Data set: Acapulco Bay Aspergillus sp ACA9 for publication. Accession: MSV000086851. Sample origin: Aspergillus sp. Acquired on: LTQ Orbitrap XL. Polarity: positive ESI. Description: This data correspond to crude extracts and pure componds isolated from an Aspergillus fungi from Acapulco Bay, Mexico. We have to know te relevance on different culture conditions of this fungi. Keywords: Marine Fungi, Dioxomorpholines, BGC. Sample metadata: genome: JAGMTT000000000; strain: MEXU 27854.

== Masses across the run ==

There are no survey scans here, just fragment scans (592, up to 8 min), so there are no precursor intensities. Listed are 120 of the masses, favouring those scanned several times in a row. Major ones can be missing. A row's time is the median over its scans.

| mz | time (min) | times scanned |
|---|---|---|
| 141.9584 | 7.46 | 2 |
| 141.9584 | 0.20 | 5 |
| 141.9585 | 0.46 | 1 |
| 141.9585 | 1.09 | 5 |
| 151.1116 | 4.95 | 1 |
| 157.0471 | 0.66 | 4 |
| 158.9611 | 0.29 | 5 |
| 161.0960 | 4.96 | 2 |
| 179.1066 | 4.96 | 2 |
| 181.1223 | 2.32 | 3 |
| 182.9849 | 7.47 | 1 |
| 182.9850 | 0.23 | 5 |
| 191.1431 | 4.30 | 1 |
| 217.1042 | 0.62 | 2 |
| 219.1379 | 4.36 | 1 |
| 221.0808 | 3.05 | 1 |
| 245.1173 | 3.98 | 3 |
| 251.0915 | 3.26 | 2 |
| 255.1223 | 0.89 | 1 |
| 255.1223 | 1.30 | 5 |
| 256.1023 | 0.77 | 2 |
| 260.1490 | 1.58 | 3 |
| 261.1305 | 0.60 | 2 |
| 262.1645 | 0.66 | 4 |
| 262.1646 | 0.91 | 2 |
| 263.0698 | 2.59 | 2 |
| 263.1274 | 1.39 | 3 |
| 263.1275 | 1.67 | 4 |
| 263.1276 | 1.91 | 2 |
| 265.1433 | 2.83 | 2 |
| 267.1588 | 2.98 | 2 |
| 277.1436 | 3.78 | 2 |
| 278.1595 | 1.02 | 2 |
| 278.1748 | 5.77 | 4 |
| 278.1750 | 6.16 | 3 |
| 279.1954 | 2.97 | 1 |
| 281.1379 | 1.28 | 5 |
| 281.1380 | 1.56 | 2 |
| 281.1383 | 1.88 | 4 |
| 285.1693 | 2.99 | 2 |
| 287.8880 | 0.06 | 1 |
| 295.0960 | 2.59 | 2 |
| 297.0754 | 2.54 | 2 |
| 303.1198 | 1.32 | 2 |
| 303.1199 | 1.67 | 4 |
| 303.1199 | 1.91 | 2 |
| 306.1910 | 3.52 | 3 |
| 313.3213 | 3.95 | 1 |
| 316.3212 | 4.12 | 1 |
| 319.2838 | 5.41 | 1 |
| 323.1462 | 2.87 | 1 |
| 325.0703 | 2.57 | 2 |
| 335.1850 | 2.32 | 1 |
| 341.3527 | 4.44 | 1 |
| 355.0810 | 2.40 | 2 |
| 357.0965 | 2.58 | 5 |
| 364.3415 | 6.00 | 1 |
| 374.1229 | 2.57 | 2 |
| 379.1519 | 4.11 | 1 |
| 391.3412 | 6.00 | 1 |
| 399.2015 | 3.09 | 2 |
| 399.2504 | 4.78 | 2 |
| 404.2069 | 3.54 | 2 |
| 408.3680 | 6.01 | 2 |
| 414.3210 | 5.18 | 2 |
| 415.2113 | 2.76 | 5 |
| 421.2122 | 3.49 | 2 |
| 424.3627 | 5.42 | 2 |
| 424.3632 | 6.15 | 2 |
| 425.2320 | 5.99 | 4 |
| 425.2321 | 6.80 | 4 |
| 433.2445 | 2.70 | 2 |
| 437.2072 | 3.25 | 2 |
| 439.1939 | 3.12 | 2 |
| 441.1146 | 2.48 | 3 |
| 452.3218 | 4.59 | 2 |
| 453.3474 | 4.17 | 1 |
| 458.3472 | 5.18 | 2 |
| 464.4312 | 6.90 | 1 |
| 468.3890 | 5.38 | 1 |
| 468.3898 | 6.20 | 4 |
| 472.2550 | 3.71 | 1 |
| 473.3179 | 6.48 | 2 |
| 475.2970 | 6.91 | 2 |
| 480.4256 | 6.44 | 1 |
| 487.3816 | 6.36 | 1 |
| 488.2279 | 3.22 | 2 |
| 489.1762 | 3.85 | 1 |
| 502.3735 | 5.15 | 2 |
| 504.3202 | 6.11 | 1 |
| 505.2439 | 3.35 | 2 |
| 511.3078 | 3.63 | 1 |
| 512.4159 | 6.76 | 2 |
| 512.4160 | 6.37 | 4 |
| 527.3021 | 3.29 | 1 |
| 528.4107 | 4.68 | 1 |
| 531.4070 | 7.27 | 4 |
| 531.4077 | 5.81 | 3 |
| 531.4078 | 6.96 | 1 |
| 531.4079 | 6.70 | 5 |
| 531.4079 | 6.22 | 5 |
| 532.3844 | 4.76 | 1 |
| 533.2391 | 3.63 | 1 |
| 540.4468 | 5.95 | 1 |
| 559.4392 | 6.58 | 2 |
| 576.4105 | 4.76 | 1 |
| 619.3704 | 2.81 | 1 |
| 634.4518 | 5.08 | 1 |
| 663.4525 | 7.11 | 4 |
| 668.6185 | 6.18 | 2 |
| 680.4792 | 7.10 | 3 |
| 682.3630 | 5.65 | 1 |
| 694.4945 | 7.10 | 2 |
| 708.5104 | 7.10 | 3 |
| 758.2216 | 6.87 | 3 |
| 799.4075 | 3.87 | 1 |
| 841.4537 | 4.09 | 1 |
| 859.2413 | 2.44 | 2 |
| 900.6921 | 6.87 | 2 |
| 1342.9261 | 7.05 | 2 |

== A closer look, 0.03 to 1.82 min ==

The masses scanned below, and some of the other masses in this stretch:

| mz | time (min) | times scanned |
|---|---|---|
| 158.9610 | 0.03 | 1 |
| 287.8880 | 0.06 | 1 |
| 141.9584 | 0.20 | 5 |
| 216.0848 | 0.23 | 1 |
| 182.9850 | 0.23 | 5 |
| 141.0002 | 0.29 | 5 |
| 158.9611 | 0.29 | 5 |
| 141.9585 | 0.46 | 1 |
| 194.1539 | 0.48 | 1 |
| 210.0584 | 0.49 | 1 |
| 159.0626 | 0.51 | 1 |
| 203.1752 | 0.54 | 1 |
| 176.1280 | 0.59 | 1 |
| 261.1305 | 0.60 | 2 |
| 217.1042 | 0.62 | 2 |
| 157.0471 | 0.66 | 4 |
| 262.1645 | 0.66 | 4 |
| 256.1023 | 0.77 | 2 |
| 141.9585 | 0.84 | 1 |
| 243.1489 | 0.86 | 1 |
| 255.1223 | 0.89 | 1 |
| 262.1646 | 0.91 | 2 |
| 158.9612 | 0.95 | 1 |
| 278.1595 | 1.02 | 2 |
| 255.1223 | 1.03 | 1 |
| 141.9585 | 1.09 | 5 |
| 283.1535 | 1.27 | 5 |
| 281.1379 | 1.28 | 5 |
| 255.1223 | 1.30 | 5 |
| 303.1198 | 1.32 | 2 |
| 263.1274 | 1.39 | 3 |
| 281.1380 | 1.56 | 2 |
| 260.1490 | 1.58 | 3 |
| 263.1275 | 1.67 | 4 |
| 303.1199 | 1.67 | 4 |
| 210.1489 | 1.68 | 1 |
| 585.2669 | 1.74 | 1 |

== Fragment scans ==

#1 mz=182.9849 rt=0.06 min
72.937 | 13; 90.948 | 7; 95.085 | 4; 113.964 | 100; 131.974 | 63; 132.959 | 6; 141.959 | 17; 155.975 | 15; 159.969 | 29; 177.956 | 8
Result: Likely inorganic or metal-containing ion.

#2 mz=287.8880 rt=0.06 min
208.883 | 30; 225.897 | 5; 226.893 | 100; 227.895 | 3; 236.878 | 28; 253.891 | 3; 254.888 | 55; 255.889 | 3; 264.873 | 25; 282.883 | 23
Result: Likely inorganic or metal-containing ion.

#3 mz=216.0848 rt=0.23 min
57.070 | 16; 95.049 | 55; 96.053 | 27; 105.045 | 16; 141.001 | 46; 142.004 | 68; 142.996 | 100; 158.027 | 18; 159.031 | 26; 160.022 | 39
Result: Precursor loses C4H8 to 160.022. By mass alone: 105.045 C6H5N2+, 95.049 C6H7O+, 57.070 C4H9+. Formula: undetermined. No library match.

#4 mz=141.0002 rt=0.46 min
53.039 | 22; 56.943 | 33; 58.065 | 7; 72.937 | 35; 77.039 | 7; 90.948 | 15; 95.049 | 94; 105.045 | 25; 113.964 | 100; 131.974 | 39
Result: The ion is C6H5O2S+. May be an in-source fragment. Some main peaks are unassigned, so the spectrum may be mixed.

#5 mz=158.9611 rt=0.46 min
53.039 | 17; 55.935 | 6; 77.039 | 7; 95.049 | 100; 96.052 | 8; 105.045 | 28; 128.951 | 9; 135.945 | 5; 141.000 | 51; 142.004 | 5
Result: Formula: undetermined. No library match.

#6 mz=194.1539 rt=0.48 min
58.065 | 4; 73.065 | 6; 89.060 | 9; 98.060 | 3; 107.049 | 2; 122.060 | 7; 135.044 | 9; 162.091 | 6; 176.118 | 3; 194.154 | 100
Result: Ion formula probably C12H20NO+. This spectrum alone may not be enough to confirm it.

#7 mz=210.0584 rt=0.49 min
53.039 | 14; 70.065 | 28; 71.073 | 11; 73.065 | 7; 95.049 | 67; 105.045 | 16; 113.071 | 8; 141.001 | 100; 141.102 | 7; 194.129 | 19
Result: The ion is C10H12NO2S+. Class: Benzene and substituted derivatives.
Peak assignments: 53.039 = C4H5+; 70.065 = C4H8N+; 73.065 = C4H9O+; 95.049 = C6H7O+; 141.001 = C6H5O2S+ (loss of C4H7N)

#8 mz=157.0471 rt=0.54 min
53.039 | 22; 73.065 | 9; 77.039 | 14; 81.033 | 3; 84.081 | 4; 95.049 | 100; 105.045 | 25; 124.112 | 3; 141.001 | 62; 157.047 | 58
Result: By mass alone: 105.045 C6H5N2+, 73.065 C4H9O+. Formula: undetermined. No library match.

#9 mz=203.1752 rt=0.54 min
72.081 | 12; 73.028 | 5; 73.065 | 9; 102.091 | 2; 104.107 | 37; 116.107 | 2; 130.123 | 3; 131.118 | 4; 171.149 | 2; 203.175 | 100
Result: The ion is C10H23N2O2+.
Peak assignments: 72.081 = C4H10N+; 73.028 = C3H5O2+; 73.065 = C4H9O+; 102.091 = C5H12NO+; 104.107 = C5H14NO+ (loss of C5H9NO); 116.107 = C6H14NO+ (loss of C4H9NO); 130.123 = C7H16NO+ (loss of C3H7NO); 131.118 = C6H15N2O+ (loss of C4H8O); 171.149 = C9H19N2O+ (loss of CH4O); 203.175 = C10H23N2O2+ (precursor)
Candidates for C10H22N2O2 [M+H]+, with the chance of each: N-(1-methoxypropan-2-yl)-N-methyl-2-(propylamino)acetamide, CCCNCC(=O)N(C)C(C)COC: 7%; COCC(C)N=CN(C)C(C)COC (in silico): 6%; not listed: 87%

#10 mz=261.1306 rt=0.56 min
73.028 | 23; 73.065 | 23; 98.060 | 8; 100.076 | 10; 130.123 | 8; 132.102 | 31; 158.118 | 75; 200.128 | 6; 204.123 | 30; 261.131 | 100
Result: By mass alone: 158.118 C8H16NO2+, 132.102 C6H14NO2+, 130.123 C7H16NO+, 100.076 C5H10NO+, 98.060 C5H8NO+, 73.065 C4H9O+. Formula: undetermined. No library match.

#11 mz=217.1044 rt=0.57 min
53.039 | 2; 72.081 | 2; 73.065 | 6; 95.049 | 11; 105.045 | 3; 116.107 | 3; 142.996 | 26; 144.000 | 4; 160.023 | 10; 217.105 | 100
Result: By mass alone: 105.045 C6H5N2+, 73.065 C4H9O+, 72.081 C4H10N+, 53.039 C4H5+. Formula: undetermined. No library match.

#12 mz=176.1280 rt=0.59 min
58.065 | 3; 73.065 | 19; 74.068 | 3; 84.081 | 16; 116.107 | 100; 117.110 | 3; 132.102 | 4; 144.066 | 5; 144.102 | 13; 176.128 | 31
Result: [M+H]+ of C8H17NO3; best candidate, uncertain: 3-(1-methoxypropan-2-ylamino)butanoic acid, COCC(C)NC(C)CC(=O)O. Class: Carboxylic acids and derivatives.
Peak assignments: 73.065 = C4H9O+; 84.081 = C5H10N+ (loss of C3H8O3); 116.107 = C6H14NO+ (loss of C2H4O2); 144.102 = C7H14NO2+ (loss of CH4O); 176.128 = C8H18NO3+ (precursor)
Candidates for C8H17NO3 [M+H]+, with the chance of each: 3-(1-methoxypropan-2-ylamino)butanoic acid, COCC(C)NC(C)CC(=O)O: 62%; not listed: 38%

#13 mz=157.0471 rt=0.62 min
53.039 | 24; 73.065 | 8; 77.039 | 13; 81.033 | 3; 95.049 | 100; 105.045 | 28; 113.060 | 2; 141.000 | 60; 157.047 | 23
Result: By mass alone: 105.045 C6H5N2+, 73.065 C4H9O+. Formula: undetermined. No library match.

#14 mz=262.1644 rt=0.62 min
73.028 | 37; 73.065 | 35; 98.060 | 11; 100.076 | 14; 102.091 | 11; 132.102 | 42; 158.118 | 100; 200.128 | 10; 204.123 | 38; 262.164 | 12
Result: The ion is C12H24NO5+.
Peak assignments: 73.028 = C3H5O2+; 73.065 = C4H9O+; 98.060 = C5H8NO+; 100.076 = C5H10NO+; 102.091 = C5H12NO+; 132.102 = C6H14NO2+; 158.118 = C8H16NO2+; 200.128 = C10H18NO3+ (loss of C2H6O2); 204.123 = C9H18NO4+ (loss of C3H6O); 262.164 = C12H24NO5+ (precursor)

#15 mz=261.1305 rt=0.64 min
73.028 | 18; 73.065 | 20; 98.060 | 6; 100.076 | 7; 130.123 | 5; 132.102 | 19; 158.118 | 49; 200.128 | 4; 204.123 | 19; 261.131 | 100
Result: By mass alone: 158.118 C8H16NO2+, 132.102 C6H14NO2+, 130.123 C7H16NO+, 100.076 C5H10NO+, 98.060 C5H8NO+, 73.065 C4H9O+. Formula: undetermined. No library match.

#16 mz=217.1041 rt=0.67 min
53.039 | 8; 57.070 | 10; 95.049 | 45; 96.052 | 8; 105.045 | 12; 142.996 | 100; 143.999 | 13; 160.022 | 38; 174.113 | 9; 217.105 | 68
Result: By mass alone: 105.045 C6H5N2+, 57.070 C4H9+, 53.039 C4H5+. Formula: undetermined. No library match.

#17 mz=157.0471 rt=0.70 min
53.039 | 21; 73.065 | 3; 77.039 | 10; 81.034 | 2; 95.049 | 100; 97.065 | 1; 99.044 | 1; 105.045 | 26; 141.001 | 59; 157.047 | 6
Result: By mass alone: 105.045 C6H5N2+. Formula: undetermined. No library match.

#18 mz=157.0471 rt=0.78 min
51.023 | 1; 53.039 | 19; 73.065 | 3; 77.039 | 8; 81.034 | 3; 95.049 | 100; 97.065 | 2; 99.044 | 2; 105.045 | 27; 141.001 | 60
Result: By mass alone: 105.045 C6H5N2+. Formula: undetermined. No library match.

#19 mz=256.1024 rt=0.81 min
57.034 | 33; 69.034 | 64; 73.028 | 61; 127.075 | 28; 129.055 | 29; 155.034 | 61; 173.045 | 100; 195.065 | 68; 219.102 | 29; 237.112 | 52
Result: Likely formula C8H14O8 ([M+NH4]+, ion C8H18NO8+).
Peak assignments: 57.034 = C3H5O+; 69.034 = C4H5O+; 73.028 = C3H5O2+; 127.075 = C7H11O2+; 129.055 = C6H9O3+; 155.034 = C7H7O4+; 173.045 = C7H9O5+

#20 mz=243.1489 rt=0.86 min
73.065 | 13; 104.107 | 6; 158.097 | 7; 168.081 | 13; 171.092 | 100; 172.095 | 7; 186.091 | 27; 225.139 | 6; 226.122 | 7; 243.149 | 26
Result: Likely formula C15H18N2O ([M+H]+, ion C15H19N2O+).
Peak assignments: 73.065 = C4H9O+; 104.107 = C5H14NO+; 158.097 = C11H12N+ (loss of C4H7NO); 168.081 = C12H10N+ (loss of C3H9NO); 171.092 = C11H11N2+ (loss of C4H8O); 186.091 = C12H12NO+ (loss of C3H7N); 225.139 = C15H17N2+ (loss of H2O); 226.122 = C15H16NO+ (loss of NH3); 243.149 = C15H19N2O+ (precursor)

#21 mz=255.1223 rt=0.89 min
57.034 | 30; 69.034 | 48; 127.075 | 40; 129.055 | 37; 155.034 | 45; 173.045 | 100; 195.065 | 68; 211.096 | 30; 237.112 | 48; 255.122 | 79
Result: Likely formula C13H18O5 ([M+H]+, ion C13H19O5+).
Peak assignments: 57.034 = C3H5O+; 69.034 = C4H5O+; 127.075 = C7H11O2+; 129.055 = C6H9O3+; 155.034 = C7H7O4+; 173.045 = C7H9O5+ (loss of C6H10); 195.065 = C10H11O4+ (loss of C3H8O); 211.096 = C11H15O4+ (loss of C2H4O); 237.112 = C13H17O4+ (loss of H2O); 255.122 = C13H19O5+ (precursor)

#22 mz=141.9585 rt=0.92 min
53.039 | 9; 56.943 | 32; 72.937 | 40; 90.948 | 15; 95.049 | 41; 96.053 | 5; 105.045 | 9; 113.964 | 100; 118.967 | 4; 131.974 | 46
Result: Likely inorganic or metal-containing ion.

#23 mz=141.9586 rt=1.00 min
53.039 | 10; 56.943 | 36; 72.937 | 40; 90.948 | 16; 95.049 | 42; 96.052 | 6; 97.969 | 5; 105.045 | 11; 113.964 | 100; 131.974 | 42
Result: Likely inorganic or metal-containing ion.

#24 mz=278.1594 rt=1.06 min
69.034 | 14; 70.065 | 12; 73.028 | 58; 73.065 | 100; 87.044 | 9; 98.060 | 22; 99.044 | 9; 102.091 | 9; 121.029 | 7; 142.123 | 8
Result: The ion is C12H24NO6+.
Peak assignments: 69.034 = C4H5O+; 70.065 = C4H8N+; 73.028 = C3H5O2+; 73.065 = C4H9O+; 87.044 = C4H7O2+; 98.060 = C5H8NO+; 99.044 = C5H7O2+; 102.091 = C5H12NO+; 121.029 = C7H5O2+; 142.123 = C8H16NO+

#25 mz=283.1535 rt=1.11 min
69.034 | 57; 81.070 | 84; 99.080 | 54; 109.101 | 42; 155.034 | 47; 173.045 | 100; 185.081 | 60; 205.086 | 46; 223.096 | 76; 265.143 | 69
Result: The ion is C15H23O5+.
Peak assignments: 69.034 = C4H5O+; 81.070 = C6H9+; 99.080 = C6H11O+; 109.101 = C8H13+; 155.034 = C7H7O4+; 173.045 = C7H9O5+; 185.081 = C9H13O4+ (loss of C6H10O); 205.086 = C12H13O3+; 223.096 = C12H15O4+ (loss of C3H8O); 265.143 = C15H21O4+ (loss of H2O)

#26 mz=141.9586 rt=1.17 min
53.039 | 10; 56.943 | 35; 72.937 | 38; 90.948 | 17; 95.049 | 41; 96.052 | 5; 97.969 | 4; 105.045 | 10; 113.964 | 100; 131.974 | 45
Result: Likely inorganic or metal-containing ion.

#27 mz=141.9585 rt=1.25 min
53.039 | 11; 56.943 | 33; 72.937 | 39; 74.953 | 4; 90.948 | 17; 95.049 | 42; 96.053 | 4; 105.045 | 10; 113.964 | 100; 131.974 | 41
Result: Likely inorganic or metal-containing ion.

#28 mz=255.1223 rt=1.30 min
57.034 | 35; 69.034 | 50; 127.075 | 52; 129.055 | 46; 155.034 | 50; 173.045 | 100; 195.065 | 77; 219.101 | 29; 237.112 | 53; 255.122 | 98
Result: Likely formula C13H18O5 ([M+H]+, ion C13H19O5+).
Peak assignments: 57.034 = C3H5O+; 69.034 = C4H5O+; 127.075 = C7H11O2+; 129.055 = C6H9O3+; 155.034 = C7H7O4+; 173.045 = C7H9O5+ (loss of C6H10); 195.065 = C10H11O4+ (loss of C3H8O); 219.101 = C13H15O3+ (loss of 2 H2O); 237.112 = C13H17O4+ (loss of H2O); 255.122 = C13H19O5+ (precursor)

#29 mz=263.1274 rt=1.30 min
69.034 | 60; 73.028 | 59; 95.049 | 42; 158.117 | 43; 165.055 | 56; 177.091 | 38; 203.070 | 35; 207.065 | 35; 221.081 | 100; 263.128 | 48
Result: The ion is C15H19O4+.
Peak assignments: 69.034 = C4H5O+; 73.028 = C3H5O2+; 95.049 = C6H7O+; 165.055 = C9H9O3+ (loss of C6H10O); 177.091 = C11H13O2+ (loss of C4H6O2); 203.070 = C12H11O3+ (loss of C3H8O); 207.065 = C11H11O4+ (loss of C4H8); 221.081 = C12H13O4+ (loss of C3H6); 263.128 = C15H19O4+ (precursor)

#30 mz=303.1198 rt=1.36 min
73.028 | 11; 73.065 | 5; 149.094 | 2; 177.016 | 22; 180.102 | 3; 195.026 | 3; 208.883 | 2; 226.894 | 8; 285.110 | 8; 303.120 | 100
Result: Likely formula C15H20O5 ([M+Na]+, ion C15H20NaO5+).
Peak assignments: 73.028 = C3H5O2+; 73.065 = C4H9O+; 149.094 = C8H14NaO+; 177.016 = C7H6NaO4+; 195.026 = C7H8NaO5+; 285.110 = C15H18NaO4+ (loss of H2O); 303.120 = C15H20NaO5+ (precursor)

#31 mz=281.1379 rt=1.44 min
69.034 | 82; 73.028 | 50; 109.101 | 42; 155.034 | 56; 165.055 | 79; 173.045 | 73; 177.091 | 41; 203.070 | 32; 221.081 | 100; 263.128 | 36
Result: Comes out with scan 30, and together they fit one molecule, C15H20O5, as [M+Na]+ there and [M+H]+ here. The ion is then C15H21O5+.
Peak assignments: 69.034 = C4H5O+; 73.028 = C3H5O2+; 109.101 = C8H13+; 155.034 = C7H7O4+; 165.055 = C9H9O3+; 173.045 = C7H9O5+; 177.091 = C11H13O2+; 203.070 = C12H11O3+; 221.081 = C12H13O4+ (loss of C3H8O); 263.128 = C15H19O4+ (loss of H2O)
Candidates for C15H20O5 [M+H]+, with the chance of each: CCC=CC=CC1(C)OC(=O)C(C(=O)CC(C)O)=C1O (in silico): 7%; CCC=CC=CC1(C)OC(CC(C)O)=C(C(=O)O)C1=O (in silico): 4%; not listed: 89%

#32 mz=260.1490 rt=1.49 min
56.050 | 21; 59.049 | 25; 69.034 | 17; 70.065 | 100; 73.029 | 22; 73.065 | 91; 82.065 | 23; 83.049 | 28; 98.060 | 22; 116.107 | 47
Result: Ion formula probably C12H22NO5+.
Peak assignments: 56.050 = C3H6N+; 59.049 = C3H7O+; 69.034 = C4H5O+; 70.065 = C4H8N+; 73.029 = C3H5O2+; 73.065 = C4H9O+; 82.065 = C5H8N+; 83.049 = C5H7O+; 98.060 = C5H8NO+; 116.107 = C6H14NO+

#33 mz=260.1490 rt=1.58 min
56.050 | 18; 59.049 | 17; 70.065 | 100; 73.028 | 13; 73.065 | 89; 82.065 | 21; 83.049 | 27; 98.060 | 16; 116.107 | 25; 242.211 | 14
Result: Ion formula probably C12H22NO5+.
Peak assignments: 56.050 = C3H6N+; 59.049 = C3H7O+; 70.065 = C4H8N+; 73.028 = C3H5O2+; 73.065 = C4H9O+; 82.065 = C5H8N+; 83.049 = C5H7O+; 98.060 = C5H8NO+; 116.107 = C6H14NO+

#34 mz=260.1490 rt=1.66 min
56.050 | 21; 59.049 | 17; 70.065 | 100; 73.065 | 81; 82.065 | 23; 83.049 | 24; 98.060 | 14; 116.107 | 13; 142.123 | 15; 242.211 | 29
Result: Ion formula probably C12H22NO5+.
Peak assignments: 56.050 = C3H6N+; 59.049 = C3H7O+; 70.065 = C4H8N+; 73.065 = C4H9O+; 82.065 = C5H8N+; 83.049 = C5H7O+; 98.060 = C5H8NO+; 116.107 = C6H14NO+; 142.123 = C8H16NO+

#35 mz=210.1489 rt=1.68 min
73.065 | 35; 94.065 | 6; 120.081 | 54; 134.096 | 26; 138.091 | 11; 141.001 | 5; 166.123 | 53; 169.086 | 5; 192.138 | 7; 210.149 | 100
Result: The ion is C12H20NO2+.
Peak assignments: 73.065 = C4H9O+; 94.065 = C6H8N+; 120.081 = C8H10N+ (loss of C4H10O2); 134.096 = C9H12N+ (loss of C3H8O2); 138.091 = C8H12NO+ (loss of C4H8O); 166.123 = C10H16NO+ (loss of C2H4O); 192.138 = C12H18NO+ (loss of H2O); 210.149 = C12H20NO2+ (precursor)

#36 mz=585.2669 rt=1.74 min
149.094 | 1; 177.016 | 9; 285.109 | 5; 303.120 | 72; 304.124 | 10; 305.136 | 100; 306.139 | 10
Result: Tentative formulas, best first: C30H42NaO10+, score 0.52. Top candidate: [M+Na]+ of C30H42O10. Assuming C30H42NaO10+: fragments: 305.136 C15H22NaO5+, 303.120 C15H20NaO5+, 285.109 C15H18NaO4+, 177.016 C7H6NaO4+. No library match.

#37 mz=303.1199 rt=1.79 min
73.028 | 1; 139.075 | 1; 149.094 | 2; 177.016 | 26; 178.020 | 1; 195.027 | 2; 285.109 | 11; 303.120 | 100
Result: Likely formula C15H20O5 ([M+Na]+, ion C15H20NaO5+).
Peak assignments: 149.094 = C8H14NaO+; 177.016 = C7H6NaO4+; 195.027 = C7H8NaO5+; 285.109 = C15H18NaO4+ (loss of H2O); 303.120 = C15H20NaO5+ (precursor)

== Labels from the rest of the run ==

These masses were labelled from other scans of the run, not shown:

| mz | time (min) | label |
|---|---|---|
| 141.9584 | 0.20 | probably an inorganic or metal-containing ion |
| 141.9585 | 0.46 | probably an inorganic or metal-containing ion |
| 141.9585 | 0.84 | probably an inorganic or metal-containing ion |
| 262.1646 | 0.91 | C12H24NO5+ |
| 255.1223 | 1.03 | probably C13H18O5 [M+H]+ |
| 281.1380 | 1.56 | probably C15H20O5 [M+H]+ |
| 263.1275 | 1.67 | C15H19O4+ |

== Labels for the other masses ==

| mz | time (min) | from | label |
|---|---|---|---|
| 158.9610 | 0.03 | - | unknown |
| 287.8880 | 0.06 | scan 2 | probably an inorganic or metal-containing ion |
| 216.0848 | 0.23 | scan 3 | unknown |
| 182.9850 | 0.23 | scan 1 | probably an inorganic or metal-containing ion |
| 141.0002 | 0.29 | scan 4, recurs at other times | probably C6H5O2S+ (the spectrum may be mixed) (perhaps background, or a peak's tail) |
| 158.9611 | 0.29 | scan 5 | unknown |
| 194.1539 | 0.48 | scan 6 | tentatively C12H20NO+ |
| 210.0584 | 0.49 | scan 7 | C10H12NO2S+ |
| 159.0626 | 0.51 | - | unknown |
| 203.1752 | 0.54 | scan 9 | C10H23N2O2+ |
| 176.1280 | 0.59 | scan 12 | tentatively 3-(1-methoxypropan-2-ylamino)butanoic acid, C8H17NO3 [M+H]+ |
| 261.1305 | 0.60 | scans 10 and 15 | unknown |
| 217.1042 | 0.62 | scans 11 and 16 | unknown |
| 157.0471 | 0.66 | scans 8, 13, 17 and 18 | unknown |
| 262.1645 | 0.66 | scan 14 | C12H24NO5+ |
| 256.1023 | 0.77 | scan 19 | probably C8H14O8 [M+NH4]+ |
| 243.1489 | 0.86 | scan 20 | probably C15H18N2O [M+H]+ |
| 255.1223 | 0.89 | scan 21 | probably C13H18O5 [M+H]+ |
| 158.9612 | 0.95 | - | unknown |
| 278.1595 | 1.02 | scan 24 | C12H24NO6+ |
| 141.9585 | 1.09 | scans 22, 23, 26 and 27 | probably an inorganic or metal-containing ion |
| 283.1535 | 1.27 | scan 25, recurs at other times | C15H23O5+ (perhaps background, or a peak's tail) |
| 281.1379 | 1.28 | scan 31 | probably C15H20O5 [M+H]+ |
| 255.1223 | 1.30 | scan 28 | probably C13H18O5 [M+H]+ |
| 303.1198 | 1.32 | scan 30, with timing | probably [M+Na]+ of the molecule that gives 281.1379 (C15H20O5) |
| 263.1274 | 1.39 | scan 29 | C15H19O4+ |
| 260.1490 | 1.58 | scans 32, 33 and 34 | tentatively C12H22NO5+ |
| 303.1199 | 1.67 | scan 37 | probably C15H20O5 [M+Na]+ |
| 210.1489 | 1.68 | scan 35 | C12H20NO2+ |
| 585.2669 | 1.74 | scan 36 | unknown |

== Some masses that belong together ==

- At 1.28 min, 2 masses probably come from one molecule, C15H20O5: 281.1379 [M+H]+ and 303.1198 [M+Na]+.